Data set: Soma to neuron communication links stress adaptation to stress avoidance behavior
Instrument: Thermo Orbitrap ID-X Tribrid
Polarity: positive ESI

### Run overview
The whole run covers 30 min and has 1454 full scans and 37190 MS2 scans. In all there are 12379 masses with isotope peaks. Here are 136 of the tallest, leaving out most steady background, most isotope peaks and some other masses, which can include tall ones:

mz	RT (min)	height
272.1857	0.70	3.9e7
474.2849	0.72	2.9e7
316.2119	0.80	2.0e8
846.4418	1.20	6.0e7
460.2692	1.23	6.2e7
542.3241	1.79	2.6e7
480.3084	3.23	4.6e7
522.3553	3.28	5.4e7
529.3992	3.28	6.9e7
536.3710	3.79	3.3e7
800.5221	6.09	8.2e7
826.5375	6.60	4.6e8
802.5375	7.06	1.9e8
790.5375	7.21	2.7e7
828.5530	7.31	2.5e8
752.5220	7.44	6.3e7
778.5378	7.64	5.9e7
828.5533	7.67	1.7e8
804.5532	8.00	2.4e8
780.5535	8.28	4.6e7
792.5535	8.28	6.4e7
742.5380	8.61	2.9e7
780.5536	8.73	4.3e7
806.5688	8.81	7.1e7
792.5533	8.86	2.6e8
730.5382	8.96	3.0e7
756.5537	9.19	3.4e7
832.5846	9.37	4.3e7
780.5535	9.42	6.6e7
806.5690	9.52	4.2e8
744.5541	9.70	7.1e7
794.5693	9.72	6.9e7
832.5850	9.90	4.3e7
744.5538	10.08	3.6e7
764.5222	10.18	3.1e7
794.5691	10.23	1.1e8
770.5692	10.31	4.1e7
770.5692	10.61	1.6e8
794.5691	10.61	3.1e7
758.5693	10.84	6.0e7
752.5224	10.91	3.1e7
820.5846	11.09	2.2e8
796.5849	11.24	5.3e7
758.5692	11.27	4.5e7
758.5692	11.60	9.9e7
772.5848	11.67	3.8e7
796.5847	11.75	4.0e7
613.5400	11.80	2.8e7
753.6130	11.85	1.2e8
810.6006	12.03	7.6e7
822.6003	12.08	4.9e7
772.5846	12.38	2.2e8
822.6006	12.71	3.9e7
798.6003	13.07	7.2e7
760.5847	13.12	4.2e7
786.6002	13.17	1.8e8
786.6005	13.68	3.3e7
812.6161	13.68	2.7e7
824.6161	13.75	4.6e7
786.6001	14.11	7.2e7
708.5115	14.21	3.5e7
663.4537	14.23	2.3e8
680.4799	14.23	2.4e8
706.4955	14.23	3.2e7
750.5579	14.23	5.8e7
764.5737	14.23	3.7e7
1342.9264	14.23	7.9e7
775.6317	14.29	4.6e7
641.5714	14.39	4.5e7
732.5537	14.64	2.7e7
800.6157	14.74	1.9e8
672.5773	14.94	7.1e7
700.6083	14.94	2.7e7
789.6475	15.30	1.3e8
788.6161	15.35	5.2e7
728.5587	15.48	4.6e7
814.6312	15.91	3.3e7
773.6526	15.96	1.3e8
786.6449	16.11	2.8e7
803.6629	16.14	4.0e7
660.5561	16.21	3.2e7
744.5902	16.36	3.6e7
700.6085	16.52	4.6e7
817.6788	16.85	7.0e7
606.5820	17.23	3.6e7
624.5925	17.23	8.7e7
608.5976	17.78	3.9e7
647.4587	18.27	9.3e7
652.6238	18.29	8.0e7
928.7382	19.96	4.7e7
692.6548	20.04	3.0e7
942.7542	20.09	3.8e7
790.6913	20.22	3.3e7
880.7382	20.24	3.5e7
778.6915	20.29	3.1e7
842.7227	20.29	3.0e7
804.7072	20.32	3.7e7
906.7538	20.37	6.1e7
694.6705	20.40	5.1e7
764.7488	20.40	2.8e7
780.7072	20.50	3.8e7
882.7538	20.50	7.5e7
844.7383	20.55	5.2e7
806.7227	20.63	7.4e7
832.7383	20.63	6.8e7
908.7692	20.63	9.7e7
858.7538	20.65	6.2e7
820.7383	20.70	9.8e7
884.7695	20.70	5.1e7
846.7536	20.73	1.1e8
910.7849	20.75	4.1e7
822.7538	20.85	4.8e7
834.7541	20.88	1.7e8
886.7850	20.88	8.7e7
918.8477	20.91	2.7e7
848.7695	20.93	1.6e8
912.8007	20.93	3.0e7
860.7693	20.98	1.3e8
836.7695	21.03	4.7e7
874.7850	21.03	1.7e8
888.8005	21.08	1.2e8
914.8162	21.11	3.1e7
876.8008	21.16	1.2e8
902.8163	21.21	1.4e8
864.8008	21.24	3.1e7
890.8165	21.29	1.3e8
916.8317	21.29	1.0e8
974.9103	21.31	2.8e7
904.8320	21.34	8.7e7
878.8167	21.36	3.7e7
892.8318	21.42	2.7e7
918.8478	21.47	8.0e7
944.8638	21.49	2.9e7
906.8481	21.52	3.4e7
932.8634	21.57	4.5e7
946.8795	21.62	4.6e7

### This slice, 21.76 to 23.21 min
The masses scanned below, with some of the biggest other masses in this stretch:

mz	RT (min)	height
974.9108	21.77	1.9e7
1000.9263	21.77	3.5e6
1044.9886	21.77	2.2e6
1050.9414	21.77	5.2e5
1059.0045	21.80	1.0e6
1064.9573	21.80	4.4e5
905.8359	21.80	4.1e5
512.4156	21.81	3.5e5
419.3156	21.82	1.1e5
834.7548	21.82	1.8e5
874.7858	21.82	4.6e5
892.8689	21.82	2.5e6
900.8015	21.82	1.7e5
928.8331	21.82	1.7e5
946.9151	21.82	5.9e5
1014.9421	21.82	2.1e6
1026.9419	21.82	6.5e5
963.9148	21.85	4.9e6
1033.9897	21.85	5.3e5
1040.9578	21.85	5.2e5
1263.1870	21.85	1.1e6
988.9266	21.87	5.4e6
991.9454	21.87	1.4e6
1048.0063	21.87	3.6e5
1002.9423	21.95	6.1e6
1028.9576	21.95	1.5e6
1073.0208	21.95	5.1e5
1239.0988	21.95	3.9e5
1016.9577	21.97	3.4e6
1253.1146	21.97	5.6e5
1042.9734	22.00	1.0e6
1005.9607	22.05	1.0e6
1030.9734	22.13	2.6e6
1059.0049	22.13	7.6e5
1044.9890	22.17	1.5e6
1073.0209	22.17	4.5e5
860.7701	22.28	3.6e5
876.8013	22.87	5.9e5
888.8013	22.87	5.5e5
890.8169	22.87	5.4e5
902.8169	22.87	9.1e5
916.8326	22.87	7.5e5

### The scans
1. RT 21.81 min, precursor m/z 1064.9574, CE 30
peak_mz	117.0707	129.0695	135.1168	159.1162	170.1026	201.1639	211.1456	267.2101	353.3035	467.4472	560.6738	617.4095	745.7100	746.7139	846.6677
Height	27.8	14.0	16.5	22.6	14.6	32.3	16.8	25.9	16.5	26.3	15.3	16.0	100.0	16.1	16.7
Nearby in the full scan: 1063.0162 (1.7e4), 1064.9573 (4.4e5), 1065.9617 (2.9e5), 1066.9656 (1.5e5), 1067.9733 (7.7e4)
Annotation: Ion formula C69H126NO6+; adduct and structure open. Confidence 1.00. Class: Glycerolipids.
Peaks:
m/z 117.0707 C9H9+
m/z 129.0695 C10H9+
m/z 135.1168 C10H15+
m/z 159.1162 C12H15+
m/z 201.1639 C15H21+
m/z 267.2101 C20H27+
m/z 353.3035 C22H41O3+
m/z 467.4472 C33H57N+•
m/z 745.7100 C52H91NO+•

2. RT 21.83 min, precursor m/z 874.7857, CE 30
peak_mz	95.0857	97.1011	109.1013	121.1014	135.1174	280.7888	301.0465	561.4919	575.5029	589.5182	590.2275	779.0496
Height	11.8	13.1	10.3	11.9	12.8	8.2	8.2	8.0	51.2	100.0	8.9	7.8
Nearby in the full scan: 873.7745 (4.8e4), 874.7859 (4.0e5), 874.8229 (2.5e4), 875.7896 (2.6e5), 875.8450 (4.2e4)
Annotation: Lipid: TG 52:3 (C55H100O6, [M+NH4]+).
Peaks:
m/z 95.0857 C7H11+
m/z 97.1011 C7H13+
m/z 109.1013 C8H13+
m/z 121.1014 C9H13+
m/z 135.1174 C10H15+
m/z 575.5029 C37H67O4+
m/z 589.5182 C38H69O4+

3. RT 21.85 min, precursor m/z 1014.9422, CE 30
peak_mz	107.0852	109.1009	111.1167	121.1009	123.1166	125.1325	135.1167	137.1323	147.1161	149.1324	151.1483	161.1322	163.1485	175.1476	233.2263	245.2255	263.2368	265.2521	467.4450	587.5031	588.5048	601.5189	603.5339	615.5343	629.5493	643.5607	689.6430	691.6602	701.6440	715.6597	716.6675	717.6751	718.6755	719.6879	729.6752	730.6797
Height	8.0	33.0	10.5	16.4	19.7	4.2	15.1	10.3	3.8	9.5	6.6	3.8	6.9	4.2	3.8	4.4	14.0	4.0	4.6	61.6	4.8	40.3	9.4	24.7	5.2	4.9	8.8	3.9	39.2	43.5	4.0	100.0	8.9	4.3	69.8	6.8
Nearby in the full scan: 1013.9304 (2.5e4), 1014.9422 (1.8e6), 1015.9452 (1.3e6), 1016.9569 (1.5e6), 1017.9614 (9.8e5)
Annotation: [M+NH4]+ of TG 62:3, C65H120O6 (rule-based lipid annotation).
Peaks:
m/z 107.0852 C8H11+
m/z 109.1009 C8H13+
m/z 111.1167 C8H15+
m/z 121.1009 C9H13+
m/z 123.1166 C9H15+
m/z 125.1325 C9H17+
m/z 135.1167 C10H15+
m/z 137.1323 C10H17+
m/z 149.1324 C11H17+
m/z 151.1483 C11H19+
m/z 163.1485 C12H19+
m/z 175.1476 C13H19+
m/z 245.2255 C18H29+
m/z 263.2368 C18H31O+
m/z 467.4450 C30H59O3+
m/z 587.5031 C38H67O4+
m/z 601.5189 C39H69O4+
m/z 603.5339 C39H71O4+
m/z 615.5343 C40H71O4+
m/z 629.5493 C41H73O4+
m/z 689.6430 C45H85O4+
m/z 701.6440 C46H85O4+
m/z 715.6597 C47H87O4+
m/z 717.6751 C47H89O4+
m/z 719.6879 C47H91O4+
m/z 729.6752 C48H89O4+

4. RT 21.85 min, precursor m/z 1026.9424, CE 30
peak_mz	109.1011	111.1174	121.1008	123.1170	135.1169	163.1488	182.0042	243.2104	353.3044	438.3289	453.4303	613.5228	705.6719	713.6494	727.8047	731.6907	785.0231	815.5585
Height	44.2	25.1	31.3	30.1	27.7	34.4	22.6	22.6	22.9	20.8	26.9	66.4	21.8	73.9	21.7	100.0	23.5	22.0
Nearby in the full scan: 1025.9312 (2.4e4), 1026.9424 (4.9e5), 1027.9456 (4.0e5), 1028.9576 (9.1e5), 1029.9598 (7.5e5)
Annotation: Ion formula C66H124NO6+; adduct and structure open. Confidence 1.00. Class: Glycerolipids.
Peaks:
m/z 109.1011 C8H13+
m/z 111.1174 C8H15+
m/z 121.1008 C9H13+
m/z 123.1170 C9H15+
m/z 135.1169 C10H15+
m/z 163.1488 C12H19+
m/z 243.2104 C18H27+
m/z 353.3044 C22H41O3+
m/z 453.4303 C29H57O3+
m/z 727.8047 C52H103+
m/z 731.6907 C48H91O4+

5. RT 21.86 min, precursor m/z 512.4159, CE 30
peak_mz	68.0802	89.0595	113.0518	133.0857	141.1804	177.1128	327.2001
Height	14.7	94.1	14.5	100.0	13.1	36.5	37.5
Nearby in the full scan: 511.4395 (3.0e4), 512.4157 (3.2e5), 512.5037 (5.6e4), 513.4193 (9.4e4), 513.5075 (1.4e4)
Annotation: Ion C26H58NO8+, likely [M+NH4]+ of C26H54O8; structure open. Confidence 0.95. Class: Organooxygen compounds.
Peaks:
m/z 89.0595 C4H9O2+
m/z 133.0857 C6H13O3+
m/z 177.1128 C8H17O4+
m/z 327.2001 C14H31O8+

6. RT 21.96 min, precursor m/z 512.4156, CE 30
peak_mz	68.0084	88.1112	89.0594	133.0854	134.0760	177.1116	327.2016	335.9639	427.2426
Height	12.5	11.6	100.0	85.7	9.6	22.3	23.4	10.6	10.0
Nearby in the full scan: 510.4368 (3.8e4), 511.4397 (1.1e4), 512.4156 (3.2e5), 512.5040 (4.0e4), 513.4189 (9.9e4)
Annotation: Ion C26H58NO8+, likely [M+NH4]+ of C26H54O8; structure open. Confidence 0.94. Class: Organooxygen compounds.
Peaks:
m/z 89.0594 C4H9O2+
m/z 133.0854 C6H13O3+
m/z 177.1116 C8H17O4+
m/z 327.2016 C14H31O8+

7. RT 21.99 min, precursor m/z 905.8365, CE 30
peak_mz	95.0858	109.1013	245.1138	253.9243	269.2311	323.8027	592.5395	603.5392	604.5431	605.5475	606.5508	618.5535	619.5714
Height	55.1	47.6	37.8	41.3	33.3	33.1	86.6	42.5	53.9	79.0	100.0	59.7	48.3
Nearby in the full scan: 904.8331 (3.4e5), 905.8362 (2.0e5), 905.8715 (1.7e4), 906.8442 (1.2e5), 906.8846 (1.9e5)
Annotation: Ion formula C57H110NO6+; adduct and structure open. What was isolated is the M+1 isotope of that ion.

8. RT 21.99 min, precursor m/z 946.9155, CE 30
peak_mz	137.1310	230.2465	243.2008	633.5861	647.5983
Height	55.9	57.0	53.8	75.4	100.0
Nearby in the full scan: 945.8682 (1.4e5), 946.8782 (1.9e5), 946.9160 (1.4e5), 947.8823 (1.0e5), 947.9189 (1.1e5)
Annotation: Ion formula probably C61H120NO5+. This scan alone may not settle the call. The spectrum may be mixed.

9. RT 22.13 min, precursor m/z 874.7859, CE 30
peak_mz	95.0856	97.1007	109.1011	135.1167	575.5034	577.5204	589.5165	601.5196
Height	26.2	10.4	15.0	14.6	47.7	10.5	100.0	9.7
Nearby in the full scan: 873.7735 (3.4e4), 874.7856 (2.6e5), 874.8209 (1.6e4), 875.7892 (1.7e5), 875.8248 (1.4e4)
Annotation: triacylglycerol; TG 52:3; C55H100O6; [M+NH4]+.
Peaks:
m/z 95.0856 C7H11+
m/z 97.1007 C7H13+
m/z 109.1011 C8H13+
m/z 135.1167 C10H15+
m/z 575.5034 C37H67O4+
m/z 589.5165 C38H69O4+
m/z 601.5196 C39H69O4+

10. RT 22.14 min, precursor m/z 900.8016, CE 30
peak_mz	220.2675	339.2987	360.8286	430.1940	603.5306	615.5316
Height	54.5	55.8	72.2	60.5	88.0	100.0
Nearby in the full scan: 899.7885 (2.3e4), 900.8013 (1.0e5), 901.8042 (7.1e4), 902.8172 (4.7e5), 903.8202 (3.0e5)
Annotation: Ion formula C57H106NO6+; adduct and structure open.

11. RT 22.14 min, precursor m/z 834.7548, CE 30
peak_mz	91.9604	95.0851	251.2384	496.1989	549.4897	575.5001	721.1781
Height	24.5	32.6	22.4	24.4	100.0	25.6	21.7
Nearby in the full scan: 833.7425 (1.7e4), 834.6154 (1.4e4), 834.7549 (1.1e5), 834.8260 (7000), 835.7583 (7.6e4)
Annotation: Lipid: TG 49:2 (C52H96O6, [M+NH4]+). Only the total of carbons and double bonds is known.
Peaks:
m/z 95.0851 C7H11+

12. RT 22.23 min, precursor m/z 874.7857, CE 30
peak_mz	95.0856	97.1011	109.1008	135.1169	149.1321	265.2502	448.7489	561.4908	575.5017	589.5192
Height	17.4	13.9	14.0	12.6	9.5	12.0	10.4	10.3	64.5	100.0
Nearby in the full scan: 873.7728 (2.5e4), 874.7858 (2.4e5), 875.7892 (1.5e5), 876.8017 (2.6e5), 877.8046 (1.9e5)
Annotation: triacylglycerol; TG 52:3; C55H100O6; [M+NH4]+.
Peaks:
m/z 95.0856 C7H11+
m/z 97.1011 C7H13+
m/z 109.1008 C8H13+
m/z 135.1169 C10H15+
m/z 149.1321 C11H17+
m/z 575.5017 C37H67O4+
m/z 589.5192 C38H69O4+

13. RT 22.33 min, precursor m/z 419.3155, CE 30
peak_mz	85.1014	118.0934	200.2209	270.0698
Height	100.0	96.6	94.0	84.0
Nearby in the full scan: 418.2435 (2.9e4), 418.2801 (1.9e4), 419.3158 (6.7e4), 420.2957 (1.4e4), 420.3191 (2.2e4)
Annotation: Ion formula probably C26H43O4+. Much of the strong signal is not assigned to this ion.

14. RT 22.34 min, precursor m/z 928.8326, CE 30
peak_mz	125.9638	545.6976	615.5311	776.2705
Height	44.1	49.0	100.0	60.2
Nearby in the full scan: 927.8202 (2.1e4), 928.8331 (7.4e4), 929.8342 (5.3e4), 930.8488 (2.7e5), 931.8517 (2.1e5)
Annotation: Ion formula C59H110NO6+; adduct and structure open.

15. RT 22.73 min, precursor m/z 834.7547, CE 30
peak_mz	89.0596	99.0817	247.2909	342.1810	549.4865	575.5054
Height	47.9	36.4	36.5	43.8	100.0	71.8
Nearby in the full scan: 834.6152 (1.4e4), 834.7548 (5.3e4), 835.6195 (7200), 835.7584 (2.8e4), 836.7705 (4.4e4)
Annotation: triacylglycerol; TG 49:2; C52H96O6; [M+NH4]+.
Peaks:
m/z 549.4865 C35H65O4+

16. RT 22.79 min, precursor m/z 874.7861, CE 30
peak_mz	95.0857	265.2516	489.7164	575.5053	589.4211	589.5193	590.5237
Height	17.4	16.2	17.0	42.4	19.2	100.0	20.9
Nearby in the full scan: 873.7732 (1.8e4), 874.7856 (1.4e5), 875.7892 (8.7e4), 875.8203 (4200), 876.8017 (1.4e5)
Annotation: triacylglycerol; TG 52:3; C55H100O6; [M+NH4]+.
Peaks:
m/z 95.0857 C7H11+
m/z 265.2516 C18H33O+
m/z 589.5193 C38H69O4+

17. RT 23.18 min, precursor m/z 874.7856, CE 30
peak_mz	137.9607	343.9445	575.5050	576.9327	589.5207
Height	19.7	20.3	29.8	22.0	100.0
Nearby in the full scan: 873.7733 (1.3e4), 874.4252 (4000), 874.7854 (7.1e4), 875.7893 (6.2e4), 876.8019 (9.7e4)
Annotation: [M+NH4]+ of TG 52:3, C55H100O6 (rule-based lipid annotation).

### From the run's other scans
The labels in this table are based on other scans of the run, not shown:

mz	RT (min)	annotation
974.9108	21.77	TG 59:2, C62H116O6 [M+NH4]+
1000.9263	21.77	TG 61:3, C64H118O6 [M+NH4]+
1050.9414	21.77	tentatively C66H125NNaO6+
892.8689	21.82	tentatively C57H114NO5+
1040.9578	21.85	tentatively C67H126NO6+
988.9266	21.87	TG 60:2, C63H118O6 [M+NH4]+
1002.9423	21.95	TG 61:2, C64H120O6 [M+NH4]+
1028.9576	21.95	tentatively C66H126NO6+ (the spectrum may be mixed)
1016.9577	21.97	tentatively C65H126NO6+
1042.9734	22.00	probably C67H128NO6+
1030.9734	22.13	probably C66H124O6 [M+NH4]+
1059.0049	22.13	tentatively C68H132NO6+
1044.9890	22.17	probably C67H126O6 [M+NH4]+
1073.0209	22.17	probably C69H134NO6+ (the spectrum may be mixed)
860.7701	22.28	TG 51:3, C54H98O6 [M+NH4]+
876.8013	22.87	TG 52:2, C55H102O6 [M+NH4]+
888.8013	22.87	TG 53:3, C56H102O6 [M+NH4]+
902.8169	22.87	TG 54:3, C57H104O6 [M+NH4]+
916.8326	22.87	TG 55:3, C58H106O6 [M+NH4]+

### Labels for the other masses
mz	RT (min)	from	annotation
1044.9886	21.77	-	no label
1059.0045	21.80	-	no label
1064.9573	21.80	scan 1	C69H126NO6+
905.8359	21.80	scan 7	perhaps an isotope peak of C57H110NO6+
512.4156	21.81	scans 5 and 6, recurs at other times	probably C26H54O8 [M+NH4]+ (perhaps background, or a peak's tail)
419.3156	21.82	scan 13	tentatively C26H43O4+ (the spectrum may be mixed)
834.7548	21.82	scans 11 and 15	TG 49:2, C52H96O6 [M+NH4]+
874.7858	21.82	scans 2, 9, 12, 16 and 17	TG 52:3, C55H100O6 [M+NH4]+
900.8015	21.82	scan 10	probably C57H106NO6+
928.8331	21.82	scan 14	probably C59H110NO6+
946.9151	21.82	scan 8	tentatively C61H120NO5+ (the spectrum may be mixed)
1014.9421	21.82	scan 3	TG 62:3, C65H120O6 [M+NH4]+
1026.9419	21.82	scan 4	C66H124NO6+
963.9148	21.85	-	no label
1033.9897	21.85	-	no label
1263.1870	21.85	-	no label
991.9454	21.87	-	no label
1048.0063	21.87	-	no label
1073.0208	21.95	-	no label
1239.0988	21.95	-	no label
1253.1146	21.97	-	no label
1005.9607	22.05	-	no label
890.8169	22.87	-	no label